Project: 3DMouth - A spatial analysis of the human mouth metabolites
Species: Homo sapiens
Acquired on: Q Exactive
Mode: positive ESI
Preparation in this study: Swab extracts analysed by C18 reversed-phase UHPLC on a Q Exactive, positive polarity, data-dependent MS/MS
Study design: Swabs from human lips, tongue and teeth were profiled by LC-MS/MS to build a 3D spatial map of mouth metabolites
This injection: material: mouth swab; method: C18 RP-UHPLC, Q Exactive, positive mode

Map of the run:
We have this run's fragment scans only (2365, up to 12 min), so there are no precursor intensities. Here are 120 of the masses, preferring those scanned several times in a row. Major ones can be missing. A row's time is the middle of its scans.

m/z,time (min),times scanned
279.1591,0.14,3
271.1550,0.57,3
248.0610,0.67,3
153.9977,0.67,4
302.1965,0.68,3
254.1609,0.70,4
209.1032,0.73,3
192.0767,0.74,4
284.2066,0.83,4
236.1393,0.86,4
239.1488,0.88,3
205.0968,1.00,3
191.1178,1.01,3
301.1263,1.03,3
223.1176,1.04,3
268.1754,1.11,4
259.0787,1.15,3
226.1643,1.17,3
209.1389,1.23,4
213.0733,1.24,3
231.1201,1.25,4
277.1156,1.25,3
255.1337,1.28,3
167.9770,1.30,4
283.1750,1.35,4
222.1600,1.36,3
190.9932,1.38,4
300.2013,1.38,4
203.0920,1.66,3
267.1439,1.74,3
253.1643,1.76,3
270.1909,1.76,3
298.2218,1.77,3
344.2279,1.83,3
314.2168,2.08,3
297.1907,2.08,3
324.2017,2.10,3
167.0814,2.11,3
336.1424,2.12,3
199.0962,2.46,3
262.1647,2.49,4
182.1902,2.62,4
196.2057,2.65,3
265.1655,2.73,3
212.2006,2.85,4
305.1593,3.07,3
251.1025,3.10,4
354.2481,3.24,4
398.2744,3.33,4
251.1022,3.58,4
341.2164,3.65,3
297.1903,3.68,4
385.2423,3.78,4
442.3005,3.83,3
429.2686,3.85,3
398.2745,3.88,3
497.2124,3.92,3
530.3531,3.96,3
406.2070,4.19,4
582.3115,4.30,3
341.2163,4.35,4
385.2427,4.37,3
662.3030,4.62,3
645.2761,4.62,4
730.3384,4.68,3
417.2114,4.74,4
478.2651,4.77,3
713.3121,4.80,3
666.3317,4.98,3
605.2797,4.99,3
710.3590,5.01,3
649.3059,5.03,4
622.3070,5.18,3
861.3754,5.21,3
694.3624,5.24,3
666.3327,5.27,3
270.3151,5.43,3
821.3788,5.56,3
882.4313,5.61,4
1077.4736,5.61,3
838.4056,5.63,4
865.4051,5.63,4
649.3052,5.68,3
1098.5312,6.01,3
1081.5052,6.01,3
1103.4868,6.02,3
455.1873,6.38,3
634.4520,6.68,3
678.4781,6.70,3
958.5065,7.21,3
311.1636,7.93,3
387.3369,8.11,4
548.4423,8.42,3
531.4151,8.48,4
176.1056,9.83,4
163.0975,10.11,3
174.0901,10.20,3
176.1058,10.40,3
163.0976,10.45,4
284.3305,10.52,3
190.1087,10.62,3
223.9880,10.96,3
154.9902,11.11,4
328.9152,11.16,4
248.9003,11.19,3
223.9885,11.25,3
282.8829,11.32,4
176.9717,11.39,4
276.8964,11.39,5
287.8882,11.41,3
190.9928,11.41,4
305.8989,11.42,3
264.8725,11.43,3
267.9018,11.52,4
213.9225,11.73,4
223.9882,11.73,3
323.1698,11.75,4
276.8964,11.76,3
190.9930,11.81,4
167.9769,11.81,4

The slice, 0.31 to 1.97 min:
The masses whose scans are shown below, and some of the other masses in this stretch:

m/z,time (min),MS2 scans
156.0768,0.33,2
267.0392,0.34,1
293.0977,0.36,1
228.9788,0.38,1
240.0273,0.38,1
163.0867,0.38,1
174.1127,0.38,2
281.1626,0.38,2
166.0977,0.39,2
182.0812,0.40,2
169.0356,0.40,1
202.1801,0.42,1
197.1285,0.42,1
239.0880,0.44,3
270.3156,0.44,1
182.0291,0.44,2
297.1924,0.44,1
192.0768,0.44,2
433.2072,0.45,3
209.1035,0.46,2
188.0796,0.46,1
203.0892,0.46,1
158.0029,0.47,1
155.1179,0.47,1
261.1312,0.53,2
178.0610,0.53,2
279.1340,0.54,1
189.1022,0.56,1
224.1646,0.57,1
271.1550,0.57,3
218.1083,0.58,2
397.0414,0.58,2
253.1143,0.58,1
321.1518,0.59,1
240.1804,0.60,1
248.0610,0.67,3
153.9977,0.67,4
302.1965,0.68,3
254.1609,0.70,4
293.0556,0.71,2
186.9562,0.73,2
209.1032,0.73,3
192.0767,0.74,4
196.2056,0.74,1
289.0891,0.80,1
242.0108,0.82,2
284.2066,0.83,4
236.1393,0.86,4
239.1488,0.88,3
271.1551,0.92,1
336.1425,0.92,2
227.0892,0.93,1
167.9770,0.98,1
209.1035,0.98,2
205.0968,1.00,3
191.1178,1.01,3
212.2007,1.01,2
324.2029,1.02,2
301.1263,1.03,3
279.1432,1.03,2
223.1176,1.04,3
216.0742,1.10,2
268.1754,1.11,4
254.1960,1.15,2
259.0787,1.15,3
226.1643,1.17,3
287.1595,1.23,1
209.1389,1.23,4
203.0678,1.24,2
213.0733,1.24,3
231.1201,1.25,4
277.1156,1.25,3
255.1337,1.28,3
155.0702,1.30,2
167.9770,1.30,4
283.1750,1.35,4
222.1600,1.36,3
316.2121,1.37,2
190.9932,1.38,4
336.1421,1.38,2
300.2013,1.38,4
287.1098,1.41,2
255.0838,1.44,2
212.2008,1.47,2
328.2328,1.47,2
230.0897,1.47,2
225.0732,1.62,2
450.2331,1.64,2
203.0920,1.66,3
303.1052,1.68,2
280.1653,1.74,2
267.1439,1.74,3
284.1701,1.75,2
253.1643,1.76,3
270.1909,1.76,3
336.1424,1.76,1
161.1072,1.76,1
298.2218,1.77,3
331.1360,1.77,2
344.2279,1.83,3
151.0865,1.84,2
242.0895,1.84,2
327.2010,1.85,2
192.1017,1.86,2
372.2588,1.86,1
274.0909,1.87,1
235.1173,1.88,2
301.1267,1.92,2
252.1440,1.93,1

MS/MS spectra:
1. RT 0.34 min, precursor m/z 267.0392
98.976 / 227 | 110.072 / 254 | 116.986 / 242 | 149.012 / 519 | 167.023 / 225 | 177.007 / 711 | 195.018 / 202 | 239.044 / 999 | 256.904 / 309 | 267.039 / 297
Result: Reads as metal adduct ion. A better scan would help confirm this. (p = 0.71)

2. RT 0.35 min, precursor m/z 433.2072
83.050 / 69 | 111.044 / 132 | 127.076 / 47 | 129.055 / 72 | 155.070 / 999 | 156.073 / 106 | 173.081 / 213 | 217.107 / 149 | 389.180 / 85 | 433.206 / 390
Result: [M+H]+ of C20H32O10; best candidate, uncertain: 1,4,7,14,17,20-hexaoxacyclohexacosane-8,13,21,26-tetrone, O=C1CCCCC(=O)OCCOCCOC(=O)CCCCC(=O)OCCOCCO1. (p = 0.66). Likely class: Carboxylic acids and derivatives.
Peak formulas, by exact mass:
- 433.206 = C20H33O10+ precursor
- 389.180 = C18H29O9+ (C2H4O lost)
- 217.107 = C10H17O5+
- 173.081 = C8H13O4+
- 129.055 = C6H9O3+
- 127.076 = C7H11O2+
- 111.044 = C6H7O2+
- 83.050 = C5H7O+
Possible structures for C20H32O10 [M+H]+ (probability):
- 1,4,7,14,17,20-hexaoxacyclohexacosane-8,13,21,26-tetrone, O=C1CCCCC(=O)OCCOCCOC(=O)CCCCC(=O)OCCOCCO1 (66%)
- none of these (34%)

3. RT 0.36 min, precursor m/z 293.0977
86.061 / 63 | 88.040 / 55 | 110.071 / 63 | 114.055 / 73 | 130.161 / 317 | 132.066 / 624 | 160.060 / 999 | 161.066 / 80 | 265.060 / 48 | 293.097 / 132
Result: [M+H]+ of C10H16N2O8, probably EDTA, O=C(O)CN(CCN(CC(=O)O)CC(=O)O)CC(=O)O. (p = 0.87). Likely class: Carboxylic acids and derivatives.
Peak formulas, by exact mass:
- 293.097 = C10H17N2O8+ precursor
- 160.060 = C6H10NO4+ (piece *CCN(CC(=O)O)CC(=O)O)
- 132.066 = C5H10NO3+
- 114.055 = C5H8NO2+
- 88.040 = C3H6NO2+
- 86.061 = C4H8NO+
Possible structures for C10H16N2O8 [M+H]+ (probability):
- EDTA, O=C(O)CN(CCN(CC(=O)O)CC(=O)O)CC(=O)O (87%)
- none of these (13%)

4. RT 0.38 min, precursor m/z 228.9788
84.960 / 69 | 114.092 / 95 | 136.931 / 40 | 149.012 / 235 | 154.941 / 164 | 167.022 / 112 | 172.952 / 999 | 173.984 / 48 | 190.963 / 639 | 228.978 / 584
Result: Reads as inorganic or metal-containing ion. A better scan would help confirm this. (p = 0.78)

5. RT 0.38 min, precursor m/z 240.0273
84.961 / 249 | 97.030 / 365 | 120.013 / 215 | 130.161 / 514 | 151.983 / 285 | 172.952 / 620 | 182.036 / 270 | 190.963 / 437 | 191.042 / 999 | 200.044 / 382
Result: Probably not a sample metabolite as such: calcium adduct ion, CaC7H13O5Na+. (p = 0.62)

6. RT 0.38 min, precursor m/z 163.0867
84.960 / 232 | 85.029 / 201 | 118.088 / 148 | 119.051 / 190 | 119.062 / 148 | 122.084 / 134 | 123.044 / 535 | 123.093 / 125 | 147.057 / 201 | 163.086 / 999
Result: Ion formula C9H11N2O+; adduct and structure open. A better scan would help confirm this.

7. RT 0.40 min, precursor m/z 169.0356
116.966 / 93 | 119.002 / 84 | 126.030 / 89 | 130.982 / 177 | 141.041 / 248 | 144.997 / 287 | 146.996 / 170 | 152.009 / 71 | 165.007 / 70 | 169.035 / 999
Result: Ion formula C5H5N4O3+; adduct and structure open.

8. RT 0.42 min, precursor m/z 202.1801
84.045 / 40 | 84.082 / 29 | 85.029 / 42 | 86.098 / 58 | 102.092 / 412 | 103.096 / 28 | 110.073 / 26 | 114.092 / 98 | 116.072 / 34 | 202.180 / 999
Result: Likely formula C11H23NO2 ([M+H]+, ion C11H24NO2+). A better scan would help confirm this. (p = 0.79).
Peak formulas, by exact mass:
- 202.180 = C11H24NO2+ precursor
- 114.092 = C6H12NO+ (C5H12O lost)
- 102.092 = C5H12NO+
- 85.029 = C4H5O2+
- 84.045 = C4H6NO+
Possible structures for C11H23NO2 [M+H]+ (probability):
- 4-Hydroxy-1-(2-hydroxyethyl)-2,2,6,6-tetramethylpiperidine, CC1(C)CC(O)CC(C)(C)N1CCO (19%)
- none of these (81%)

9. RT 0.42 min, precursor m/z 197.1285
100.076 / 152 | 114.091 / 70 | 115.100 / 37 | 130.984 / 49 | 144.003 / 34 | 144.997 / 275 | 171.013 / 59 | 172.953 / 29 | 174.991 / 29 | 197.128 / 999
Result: Ion formula C10H17N2O2+; adduct and structure open. A better scan would help confirm this.

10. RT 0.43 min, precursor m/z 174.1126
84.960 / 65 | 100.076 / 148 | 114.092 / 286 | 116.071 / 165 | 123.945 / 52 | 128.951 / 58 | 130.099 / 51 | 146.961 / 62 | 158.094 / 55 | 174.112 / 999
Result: Likely formula C8H15NO3 ([M+H]+, ion C8H16NO3+). (p = 0.85).
Peak formulas, by exact mass:
- 174.112 = C8H16NO3+ precursor
- 116.071 = C5H10NO2+ (C3H6O lost)
- 114.092 = C6H12NO+ (C2H4O2 lost)
- 100.076 = C5H10NO+ (C3H6O2 lost)

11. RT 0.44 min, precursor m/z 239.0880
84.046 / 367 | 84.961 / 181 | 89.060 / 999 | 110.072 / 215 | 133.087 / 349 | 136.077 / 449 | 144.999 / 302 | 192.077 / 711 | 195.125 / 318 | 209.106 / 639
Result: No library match. Formula: undetermined. Fragments with one fitting formula: 89.060 C4H9O2+. Possible markers: 89.060 (polyethylene glycol unit).

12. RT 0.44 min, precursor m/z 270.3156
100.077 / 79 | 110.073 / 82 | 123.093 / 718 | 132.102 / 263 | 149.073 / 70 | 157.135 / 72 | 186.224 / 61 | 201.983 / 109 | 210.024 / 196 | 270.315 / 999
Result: Ion formula probably C18H40N+. A better scan would help confirm this. Some main peaks are unassigned, so the spectrum may be mixed.

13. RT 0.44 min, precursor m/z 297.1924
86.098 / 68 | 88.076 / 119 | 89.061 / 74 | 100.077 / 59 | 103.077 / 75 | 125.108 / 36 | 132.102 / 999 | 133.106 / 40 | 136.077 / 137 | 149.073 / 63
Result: Ion formula C13H29O7+; adduct and structure open. A better scan would help confirm this. Some main peaks are unassigned, so the spectrum may be mixed.

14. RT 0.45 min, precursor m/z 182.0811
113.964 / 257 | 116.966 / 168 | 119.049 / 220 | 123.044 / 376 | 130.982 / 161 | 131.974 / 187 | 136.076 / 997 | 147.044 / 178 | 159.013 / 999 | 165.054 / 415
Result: Ion formula C9H12NO3+; adduct and structure open. A better scan would help confirm this. (p = 0.97).
Peak formulas, by exact mass:
- 165.054 = C9H9O3+ (NH3 lost)
- 147.044 = C9H7O2+ (H2O + NH3 lost)
- 136.076 = C8H10NO+ (CH2O2 lost)
- 123.044 = C7H7O2+ (C2H5NO lost)
- 119.049 = C8H7O+ (CH5NO2 lost)

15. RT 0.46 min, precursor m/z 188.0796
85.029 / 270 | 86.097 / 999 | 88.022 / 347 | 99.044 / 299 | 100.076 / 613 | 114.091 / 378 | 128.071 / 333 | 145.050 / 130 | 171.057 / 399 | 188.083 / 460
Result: Ion formula probably C8H11N3NaO+. Another ion of the same compound would help confirm this. Some main peaks are unassigned, so the spectrum may be mixed.

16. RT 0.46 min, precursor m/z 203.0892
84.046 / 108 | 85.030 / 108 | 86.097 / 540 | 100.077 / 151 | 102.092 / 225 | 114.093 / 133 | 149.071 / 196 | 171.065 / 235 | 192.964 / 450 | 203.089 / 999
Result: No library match. Formula: undetermined.

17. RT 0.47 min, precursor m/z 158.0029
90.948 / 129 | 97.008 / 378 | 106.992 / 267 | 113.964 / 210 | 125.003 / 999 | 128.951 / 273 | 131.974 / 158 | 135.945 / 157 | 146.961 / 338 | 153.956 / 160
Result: Reads as inorganic or metal-containing ion. A better scan would help confirm this. (p = 0.78)

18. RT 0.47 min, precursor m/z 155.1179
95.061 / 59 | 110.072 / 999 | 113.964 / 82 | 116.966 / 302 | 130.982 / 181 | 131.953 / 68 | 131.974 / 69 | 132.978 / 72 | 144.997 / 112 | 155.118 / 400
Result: Likely formula C8H14N2O ([M+H]+, ion C8H15N2O+).

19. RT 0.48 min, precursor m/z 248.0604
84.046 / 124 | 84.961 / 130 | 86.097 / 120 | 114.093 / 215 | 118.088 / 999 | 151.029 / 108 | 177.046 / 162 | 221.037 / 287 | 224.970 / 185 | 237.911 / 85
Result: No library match. Formula: undetermined. Fragments with one fitting formula: 86.097 C5H12N+.

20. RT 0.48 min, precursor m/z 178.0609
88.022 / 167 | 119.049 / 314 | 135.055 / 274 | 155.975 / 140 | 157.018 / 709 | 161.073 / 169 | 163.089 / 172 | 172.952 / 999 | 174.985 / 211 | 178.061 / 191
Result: Likely formula C8H7N3O2 ([M+H]+, ion C8H8N3O2+). Some main peaks are unassigned, so the spectrum may be mixed.

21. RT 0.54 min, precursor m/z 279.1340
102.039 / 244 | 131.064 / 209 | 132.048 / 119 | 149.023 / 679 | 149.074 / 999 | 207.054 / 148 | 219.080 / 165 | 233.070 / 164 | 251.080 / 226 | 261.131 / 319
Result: Ion formula C14H19N2O4+; adduct and structure open. A better scan would help confirm this. Some main peaks are unassigned, so the spectrum may be mixed.

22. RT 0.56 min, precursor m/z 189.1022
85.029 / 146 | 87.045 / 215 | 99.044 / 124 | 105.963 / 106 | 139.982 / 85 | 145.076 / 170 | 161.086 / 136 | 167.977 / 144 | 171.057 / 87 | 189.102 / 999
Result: Likely formula C11H12N2O ([M+H]+, ion C11H13N2O+).

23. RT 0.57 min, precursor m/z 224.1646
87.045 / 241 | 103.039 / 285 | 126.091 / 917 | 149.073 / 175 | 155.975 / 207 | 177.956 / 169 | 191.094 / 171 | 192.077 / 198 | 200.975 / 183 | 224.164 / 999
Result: Ion formula probably C13H22NO2+.

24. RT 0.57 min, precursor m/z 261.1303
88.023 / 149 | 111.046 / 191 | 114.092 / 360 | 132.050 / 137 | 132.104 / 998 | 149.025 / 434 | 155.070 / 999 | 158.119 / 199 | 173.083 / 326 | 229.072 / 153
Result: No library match. Formula: undetermined.

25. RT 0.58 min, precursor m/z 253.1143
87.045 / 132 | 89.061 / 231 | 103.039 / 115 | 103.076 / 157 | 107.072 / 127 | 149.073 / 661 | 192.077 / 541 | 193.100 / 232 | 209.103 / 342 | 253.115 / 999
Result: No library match. Formula: undetermined. Fragments with one fitting formula: 103.076 C5H11O2+, 103.039 C4H7O3+.

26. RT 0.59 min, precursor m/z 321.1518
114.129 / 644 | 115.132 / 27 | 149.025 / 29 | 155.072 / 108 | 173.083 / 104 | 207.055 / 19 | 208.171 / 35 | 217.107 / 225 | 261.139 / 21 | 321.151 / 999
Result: Ion formula probably C12H26NaO8+. Another ion of the same compound would help confirm this.

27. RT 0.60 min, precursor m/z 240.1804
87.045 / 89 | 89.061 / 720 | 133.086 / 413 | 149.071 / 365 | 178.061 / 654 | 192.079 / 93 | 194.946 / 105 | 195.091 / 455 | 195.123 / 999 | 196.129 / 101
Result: Likely formula C10H22O5 ([M+NH4]+, ion C10H26NO5+).

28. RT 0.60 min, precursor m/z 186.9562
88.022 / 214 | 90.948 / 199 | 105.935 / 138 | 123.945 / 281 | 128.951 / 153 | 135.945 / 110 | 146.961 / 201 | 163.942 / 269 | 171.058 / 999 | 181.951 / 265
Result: Reads as inorganic or metal-containing ion. (p = 0.80)

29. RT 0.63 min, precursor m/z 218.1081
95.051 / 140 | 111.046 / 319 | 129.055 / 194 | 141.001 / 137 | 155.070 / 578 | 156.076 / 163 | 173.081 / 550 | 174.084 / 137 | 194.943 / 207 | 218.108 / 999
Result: Ion formula probably C9H14N4NaO+. What was isolated is the M+1 isotope of that ion.

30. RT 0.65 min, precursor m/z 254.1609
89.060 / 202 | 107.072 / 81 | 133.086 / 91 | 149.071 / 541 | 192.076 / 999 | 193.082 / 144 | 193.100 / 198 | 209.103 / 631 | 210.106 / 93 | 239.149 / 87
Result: Ion formula probably C10H24NO6+. The call may need more than this one scan. Some main peaks are unassigned, so the spectrum may be mixed.

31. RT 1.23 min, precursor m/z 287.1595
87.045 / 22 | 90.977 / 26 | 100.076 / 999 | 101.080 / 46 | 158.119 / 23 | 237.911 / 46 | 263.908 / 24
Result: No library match. Tentative formulas, best first: C13H23N2O5+, score 0.63. Top candidate: [M+H]+ of C13H22N2O5. Fragments with one fitting formula: 100.076 C5H10NO+.

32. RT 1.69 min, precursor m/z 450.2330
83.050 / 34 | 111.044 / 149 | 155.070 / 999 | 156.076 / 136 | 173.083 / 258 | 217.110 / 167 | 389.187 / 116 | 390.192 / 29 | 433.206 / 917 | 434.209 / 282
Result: Ion formula C20H36NO10+; adduct and structure open. (p = 0.99). Likely class: Carboxylic acids and derivatives.
Peak formulas, by exact mass:
- 433.206 = C20H33O10+ (NH3 lost)
- 217.110 = C13H15NO2+•
- 173.083 = C11H11NO+•
- 111.044 = C6H7O2+

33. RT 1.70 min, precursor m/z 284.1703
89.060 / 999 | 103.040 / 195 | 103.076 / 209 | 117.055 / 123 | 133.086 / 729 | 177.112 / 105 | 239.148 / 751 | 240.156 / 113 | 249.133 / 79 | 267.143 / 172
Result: Likely formula C11H22O7 ([M+NH4]+, ion C11H26NO7+). (p = 1.00).
Peak formulas, by exact mass:
- 267.143 = C11H23O7+ (NH3 lost)
- 249.133 = C11H21O6+ (H2O + NH3 lost)
- 239.148 = C10H23O6+ (CH3NO lost)
- 177.112 = C8H17O4+
- 117.055 = C5H9O3+
- 103.076 = C5H11O2+
- 89.060 = C4H9O2+
Possible structures for C11H22O7 [M+NH4]+ (probability):
- O=COCCOCCOCCOCCOCCO (in silico) (18%)
- none of these (82%)

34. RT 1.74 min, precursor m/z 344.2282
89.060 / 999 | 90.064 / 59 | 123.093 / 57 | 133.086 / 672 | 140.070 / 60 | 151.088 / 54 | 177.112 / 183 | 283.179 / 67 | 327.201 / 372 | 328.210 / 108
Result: C14H30O8, seen as [M+NH4]+; assigned to heptaethylene glycol, OCCOCCOCCOCCOCCOCCOCCO. (p = 0.95). Likely class: Organooxygen compounds.
Peak formulas, by exact mass:
- 327.201 = C14H31O8+ (NH3 lost)
- 177.112 = C8H17O4+ (piece *CCOCCOCCOCCO)
- 89.060 = C4H9O2+ (piece *CCOCCO)
Possible structures for C14H30O8 [M+NH4]+ (probability):
- heptaethylene glycol, OCCOCCOCCOCCOCCOCCOCCO (95%)
- none of these (5%)

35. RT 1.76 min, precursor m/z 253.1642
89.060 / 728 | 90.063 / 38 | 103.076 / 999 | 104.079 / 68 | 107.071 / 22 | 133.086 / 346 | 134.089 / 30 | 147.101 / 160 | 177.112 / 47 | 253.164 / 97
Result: Ion formula C11H25O6+; adduct and structure open. (p = 1.00). Likely class: Organooxygen compounds.
Peak formulas, by exact mass:
- 253.164 = C11H25O6+ precursor
- 177.112 = C8H17O4+ (C3H8O2 lost)
- 147.101 = C7H15O3+
- 103.076 = C5H11O2+
- 89.060 = C4H9O2+

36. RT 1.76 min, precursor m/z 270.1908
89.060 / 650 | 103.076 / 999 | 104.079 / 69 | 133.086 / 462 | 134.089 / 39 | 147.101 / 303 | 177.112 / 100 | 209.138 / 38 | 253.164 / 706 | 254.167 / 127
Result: C11H24O6, seen as [M+NH4]+; assigned to 2,5,8,11,14-Pentaoxahexadecan-16-ol, COCCOCCOCCOCCOCCO. (p = 0.95). Likely class: Organooxygen compounds.
Peak formulas, by exact mass:
- 253.164 = C11H25O6+ (NH3 lost)
- 177.112 = C8H17O4+
- 147.101 = C7H15O3+ (piece *CCOCCOCCOC)
- 103.076 = C5H11O2+ (piece *CCOCCOC)
- 89.060 = C4H9O2+
Possible structures for C11H24O6 [M+NH4]+ (probability):
- 2,5,8,11,14-Pentaoxahexadecan-16-ol, COCCOCCOCCOCCOCCO (95%)
- none of these (5%)

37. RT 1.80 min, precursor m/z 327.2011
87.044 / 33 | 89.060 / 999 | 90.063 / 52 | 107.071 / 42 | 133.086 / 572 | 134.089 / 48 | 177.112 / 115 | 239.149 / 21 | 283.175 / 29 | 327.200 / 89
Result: Comes out with scan 34, and together they fit one molecule, C14H30O8, as [M+NH4]+ there and [M+H]+ here. So this ion is probably C14H31O8+.
Peak formulas, by exact mass:
- 327.200 = C14H31O8+ precursor
- 177.112 = C8H17O4+
- 107.071 = C4H11O3+
- 89.060 = C4H9O2+

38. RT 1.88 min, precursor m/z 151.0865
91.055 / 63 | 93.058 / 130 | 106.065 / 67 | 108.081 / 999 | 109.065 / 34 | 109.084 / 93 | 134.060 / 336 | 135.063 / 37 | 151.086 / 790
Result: Ion formula C8H11N2O+; adduct and structure open. (p = 1.00). Likely class: Benzene and substituted derivatives.
Peak formulas, by exact mass:
- 151.086 = C8H11N2O+ precursor
- 134.060 = C8H8NO+ (NH3 lost)
- 108.081 = C7H10N+ (HNCO lost)
- 106.065 = C7H8N+ (CH3NO lost)
- 93.058 = C6H7N+•
- 91.055 = C7H7+ (CH4N2O lost)

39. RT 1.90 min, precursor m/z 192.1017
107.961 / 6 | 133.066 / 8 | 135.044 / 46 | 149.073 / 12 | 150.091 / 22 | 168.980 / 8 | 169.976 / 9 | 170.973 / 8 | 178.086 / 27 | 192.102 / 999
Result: Ion formula C11H14NO2+; adduct and structure open. (p = 0.99).
Peak formulas, by exact mass:
- 192.102 = C11H14NO2+ precursor
- 178.086 = C10H12NO2+ (CH2 lost)
- 150.091 = C9H12NO+ (C2H2O lost)
- 135.044 = C8H7O2+ (C3H7N lost)

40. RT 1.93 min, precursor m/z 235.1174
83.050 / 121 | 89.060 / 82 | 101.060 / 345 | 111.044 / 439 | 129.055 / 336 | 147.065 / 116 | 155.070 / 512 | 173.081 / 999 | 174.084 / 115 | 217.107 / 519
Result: Likely formula C10H18O6 ([M+H]+, ion C10H19O6+). (p = 0.99). Likely class: Hydroxy acids and derivatives.
Peak formulas, by exact mass:
- 217.107 = C10H17O5+ (H2O lost)
- 173.081 = C8H13O4+ (C2H6O2 lost)
- 147.065 = C6H11O4+ (C4H8O2 lost)
- 129.055 = C6H9O3+
- 111.044 = C6H7O2+
- 101.060 = C5H9O2+
- 89.060 = C4H9O2+
- 83.050 = C5H7O+
Possible structures for C10H18O6 [M+H]+ (probability):
- 6-[2-(2-hydroxyethoxy)ethoxy]-6-oxohexanoic acid, O=C(O)CCCCC(=O)OCCOCCO (52%)
- bis(2-hydroxyethyl) hexanedioate, O=C(CCCCC(=O)OCCO)OCCO (18%)
- none of these (30%)

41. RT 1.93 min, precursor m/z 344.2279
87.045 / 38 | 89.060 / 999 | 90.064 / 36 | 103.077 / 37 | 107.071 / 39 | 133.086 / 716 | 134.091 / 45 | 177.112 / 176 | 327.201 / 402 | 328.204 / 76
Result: C14H30O8, seen as [M+NH4]+; assigned to heptaethylene glycol, OCCOCCOCCOCCOCCOCCOCCO. (p = 0.96). Likely class: Organooxygen compounds.
Peak formulas, by exact mass:
- 327.201 = C14H31O8+ (NH3 lost)
- 177.112 = C8H17O4+ (piece *CCOCCOCCOCCO)
- 89.060 = C4H9O2+ (piece *CCOCCO)
Possible structures for C14H30O8 [M+NH4]+ (probability):
- heptaethylene glycol, OCCOCCOCCOCCOCCOCCOCCO (96%)
- none of these (4%)

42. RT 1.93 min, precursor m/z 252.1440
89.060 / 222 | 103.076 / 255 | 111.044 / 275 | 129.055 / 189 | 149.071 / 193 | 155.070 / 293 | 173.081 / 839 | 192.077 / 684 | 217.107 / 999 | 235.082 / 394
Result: Comes out with scan 40, and the two masses fit one molecule, C10H18O6, as [M+H]+ there and [M+NH4]+ here. [M+NH4]+ of C10H18O6; a weak lead is 6-[2-(2-hydroxyethoxy)ethoxy]-6-oxohexanoic acid, O=C(O)CCCCC(=O)OCCOCCO or something close to it. (p = 0.52).
Peak formulas, by exact mass:
- 217.107 = C10H17O5+ (H2O + NH3 lost)
- 173.081 = C8H13O4+
- 129.055 = C6H9O3+
- 111.044 = C6H7O2+
- 103.076 = C5H11O2+
- 89.060 = C4H9O2+
Possible structures for C10H18O6 [M+NH4]+ (probability):
- 6-[2-(2-hydroxyethoxy)ethoxy]-6-oxohexanoic acid, O=C(O)CCCCC(=O)OCCOCCO (41%)
- bis(2-hydroxyethyl) hexanedioate, O=C(CCCCC(=O)OCCO)OCCO (22%)
- bis(2-hydroxyethyl) 3-methylpentanedioate, CC(CC(=O)OCCO)CC(=O)OCCO (4%)
- none of these (33%)

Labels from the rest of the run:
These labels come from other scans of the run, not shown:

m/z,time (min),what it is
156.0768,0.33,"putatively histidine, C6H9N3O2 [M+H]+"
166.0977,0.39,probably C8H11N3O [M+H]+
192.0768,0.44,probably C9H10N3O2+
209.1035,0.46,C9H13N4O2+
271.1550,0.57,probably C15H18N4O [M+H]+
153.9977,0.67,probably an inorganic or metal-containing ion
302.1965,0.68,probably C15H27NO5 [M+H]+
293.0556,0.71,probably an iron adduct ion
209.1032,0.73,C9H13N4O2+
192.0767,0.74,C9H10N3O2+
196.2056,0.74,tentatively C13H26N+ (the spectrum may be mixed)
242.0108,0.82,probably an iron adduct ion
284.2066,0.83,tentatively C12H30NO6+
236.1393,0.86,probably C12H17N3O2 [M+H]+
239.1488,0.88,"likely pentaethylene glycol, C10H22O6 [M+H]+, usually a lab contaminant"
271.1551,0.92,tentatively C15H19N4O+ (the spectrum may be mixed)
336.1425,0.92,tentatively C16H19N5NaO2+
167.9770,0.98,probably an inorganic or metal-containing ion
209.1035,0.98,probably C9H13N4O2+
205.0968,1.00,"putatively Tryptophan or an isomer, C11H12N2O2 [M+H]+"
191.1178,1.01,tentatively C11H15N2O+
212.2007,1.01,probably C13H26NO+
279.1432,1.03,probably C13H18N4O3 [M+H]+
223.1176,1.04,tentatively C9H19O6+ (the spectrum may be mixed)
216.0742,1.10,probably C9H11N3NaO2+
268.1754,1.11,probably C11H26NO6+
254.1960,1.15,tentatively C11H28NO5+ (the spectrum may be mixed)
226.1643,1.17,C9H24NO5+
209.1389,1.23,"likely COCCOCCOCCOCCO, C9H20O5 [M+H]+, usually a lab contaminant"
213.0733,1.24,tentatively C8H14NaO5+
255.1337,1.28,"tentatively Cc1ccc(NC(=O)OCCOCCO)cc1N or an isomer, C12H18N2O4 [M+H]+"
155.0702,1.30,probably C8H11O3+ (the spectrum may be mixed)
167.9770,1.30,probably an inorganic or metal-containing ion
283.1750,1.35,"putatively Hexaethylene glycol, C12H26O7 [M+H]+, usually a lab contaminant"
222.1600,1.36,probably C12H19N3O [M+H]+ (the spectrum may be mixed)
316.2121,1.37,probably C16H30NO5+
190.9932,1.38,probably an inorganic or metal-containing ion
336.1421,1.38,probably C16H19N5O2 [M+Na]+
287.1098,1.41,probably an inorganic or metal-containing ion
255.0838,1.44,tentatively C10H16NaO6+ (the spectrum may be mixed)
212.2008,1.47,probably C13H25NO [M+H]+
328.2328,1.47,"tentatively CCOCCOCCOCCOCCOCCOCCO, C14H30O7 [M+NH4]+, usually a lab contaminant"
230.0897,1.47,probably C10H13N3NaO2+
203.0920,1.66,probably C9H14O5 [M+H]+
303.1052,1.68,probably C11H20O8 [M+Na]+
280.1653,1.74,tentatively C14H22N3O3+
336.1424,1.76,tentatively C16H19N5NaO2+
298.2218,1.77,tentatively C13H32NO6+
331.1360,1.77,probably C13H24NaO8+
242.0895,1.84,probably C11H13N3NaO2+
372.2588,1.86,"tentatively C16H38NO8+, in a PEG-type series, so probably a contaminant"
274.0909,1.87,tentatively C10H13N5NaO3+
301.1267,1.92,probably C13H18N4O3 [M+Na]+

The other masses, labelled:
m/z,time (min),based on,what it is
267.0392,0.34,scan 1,probably a metal adduct ion
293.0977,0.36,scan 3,"likely EDTA, C10H16N2O8 [M+H]+, usually a lab contaminant"
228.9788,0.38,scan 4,probably an inorganic or metal-containing ion
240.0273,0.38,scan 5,probably a calcium adduct ion
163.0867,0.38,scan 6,probably C9H11N2O+
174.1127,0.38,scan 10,probably C8H15NO3 [M+H]+
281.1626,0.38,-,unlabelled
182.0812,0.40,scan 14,probably C9H12NO3+
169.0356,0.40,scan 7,probably C5H5N4O3+
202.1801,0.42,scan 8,probably C11H23NO2 [M+H]+
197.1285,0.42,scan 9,probably C10H17N2O2+
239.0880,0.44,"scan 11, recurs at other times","unlabelled (perhaps background, or a peak's tail)"
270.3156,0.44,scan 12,tentatively C18H40N+ (the spectrum may be mixed)
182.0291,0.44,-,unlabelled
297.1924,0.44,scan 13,probably C13H29O7+ (the spectrum may be mixed)
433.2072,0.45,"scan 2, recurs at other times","tentatively 1,4,7,14,17,20-hexaoxacyclohexacosane-8,13,21,26-tetrone, C20H32O10 [M+H]+, usually a lab contaminant (perhaps background, or a peak's tail)"
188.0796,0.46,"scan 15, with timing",probably [M+Na]+ of the molecule that gives 166.0977 (C8H11N3O)
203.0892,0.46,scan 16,unlabelled
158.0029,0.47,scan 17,probably an inorganic or metal-containing ion
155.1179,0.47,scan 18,probably C8H14N2O [M+H]+
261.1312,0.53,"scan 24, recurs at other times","unlabelled (perhaps background, or a peak's tail)"
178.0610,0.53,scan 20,probably C8H7N3O2 [M+H]+ (the spectrum may be mixed)
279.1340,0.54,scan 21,probably C14H19N2O4+ (the spectrum may be mixed)
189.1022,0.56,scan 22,probably C11H12N2O [M+H]+
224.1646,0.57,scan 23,tentatively C13H22NO2+
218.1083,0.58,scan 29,perhaps an isotope peak of C9H14N4NaO+
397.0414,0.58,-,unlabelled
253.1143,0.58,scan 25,unlabelled
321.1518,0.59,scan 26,tentatively C12H26NaO8+
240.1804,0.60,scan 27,probably C10H22O5 [M+NH4]+
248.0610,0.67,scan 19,unlabelled
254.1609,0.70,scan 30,tentatively C10H24NO6+ (the spectrum may be mixed)
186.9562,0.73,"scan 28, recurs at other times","probably an inorganic or metal-containing ion (perhaps background, or a peak's tail)"
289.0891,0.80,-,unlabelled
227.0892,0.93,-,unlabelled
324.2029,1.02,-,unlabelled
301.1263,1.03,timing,probably [M+Na]+ of the molecule that gives 279.1432 (C13H18N4O3)
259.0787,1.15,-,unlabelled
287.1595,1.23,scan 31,unlabelled
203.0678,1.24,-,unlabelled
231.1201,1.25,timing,"probably [M+Na]+ of the molecule that gives 209.1389 (likely COCCOCCOCCOCCO), usually a lab contaminant"
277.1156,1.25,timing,probably [M+Na]+ of the molecule that gives 255.1337 (tentatively Cc1ccc(NC(=O)OCCOCCO)cc1N or an isomer)
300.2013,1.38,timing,"probably [M+NH4]+ of the molecule that gives 283.1750 (putatively Hexaethylene glycol), usually a lab contaminant"
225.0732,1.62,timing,probably [M+Na]+ of the molecule that gives 203.0920 (C9H14O5)
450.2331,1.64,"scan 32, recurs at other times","C20H36NO10+ (perhaps background, or a peak's tail)"
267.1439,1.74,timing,probably [M+H]+ of the molecule that gives 284.1701 (C11H22O7)
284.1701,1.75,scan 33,probably C11H22O7 [M+NH4]+
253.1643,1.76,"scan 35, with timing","probably [M+H]+ of the molecule that gives 270.1909 (2,5,8,11,14-Pentaoxahexadecan-16-ol), usually a lab contaminant"
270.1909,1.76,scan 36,"2,5,8,11,14-Pentaoxahexadecan-16-ol, C11H24O6 [M+NH4]+, usually a lab contaminant"
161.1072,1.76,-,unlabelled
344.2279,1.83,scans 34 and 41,"heptaethylene glycol, C14H30O8 [M+NH4]+, usually a lab contaminant"
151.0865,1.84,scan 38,C8H11N2O+
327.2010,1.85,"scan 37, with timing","probably [M+H]+ of the molecule that gives 344.2279 (heptaethylene glycol), usually a lab contaminant"
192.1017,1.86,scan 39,C11H14NO2+
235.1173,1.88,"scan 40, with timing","probably [M+H]+ of the molecule that gives 252.1440 (C10H18O6), usually a lab contaminant"
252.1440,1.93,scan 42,"tentatively 6-[2-(2-hydroxyethoxy)ethoxy]-6-oxohexanoic acid or an isomer, C10H18O6 [M+NH4]+, usually a lab contaminant"

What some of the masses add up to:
- At 0.39 min, 2 masses probably come from one molecule, C8H11N3O: 166.0977 [M+H]+ and 188.0796 [M+Na]+.
- At 1.03 min, 2 masses probably come from one molecule, C13H18N4O3: 279.1432 [M+H]+ and 301.1263 [M+Na]+.
- At 1.23 min, 2 masses probably come from one molecule, likely COCCOCCOCCOCCO (C9H20O5), usually a lab contaminant: 209.1389 [M+H]+ and 231.1201 [M+Na]+.
- At 1.28 min, 2 masses probably come from one molecule, tentatively Cc1ccc(NC(=O)OCCOCCO)cc1N or an isomer (C12H18N2O4): 255.1337 [M+H]+ and 277.1156 [M+Na]+.
- At 1.35 min, 2 masses probably come from one molecule, putatively Hexaethylene glycol (C12H26O7), usually a lab contaminant: 283.1750 [M+H]+ and 300.2013 [M+NH4]+.
- At 1.66 min, 2 masses probably come from one molecule, C9H14O5: 203.0920 [M+H]+ and 225.0732 [M+Na]+.
- At 1.75 min, 2 masses probably come from one molecule, C11H22O7: 284.1701 [M+NH4]+ and 267.1439 [M+H]+.
- At 1.76 min, 2 masses probably come from one molecule, 2,5,8,11,14-Pentaoxahexadecan-16-ol (C11H24O6), usually a lab contaminant: 270.1909 [M+NH4]+ and 253.1643 [M+H]+.
- At 1.83 min, 2 masses probably come from one molecule, heptaethylene glycol (C14H30O8), usually a lab contaminant: 344.2279 [M+NH4]+ and 327.2010 [M+H]+.
- At 1.93 min, 2 masses probably come from one molecule, tentatively 6-[2-(2-hydroxyethoxy)ethoxy]-6-oxohexanoic acid or an isomer (C10H18O6), usually a lab contaminant: 252.1440 [M+NH4]+ and 235.1173 [M+H]+.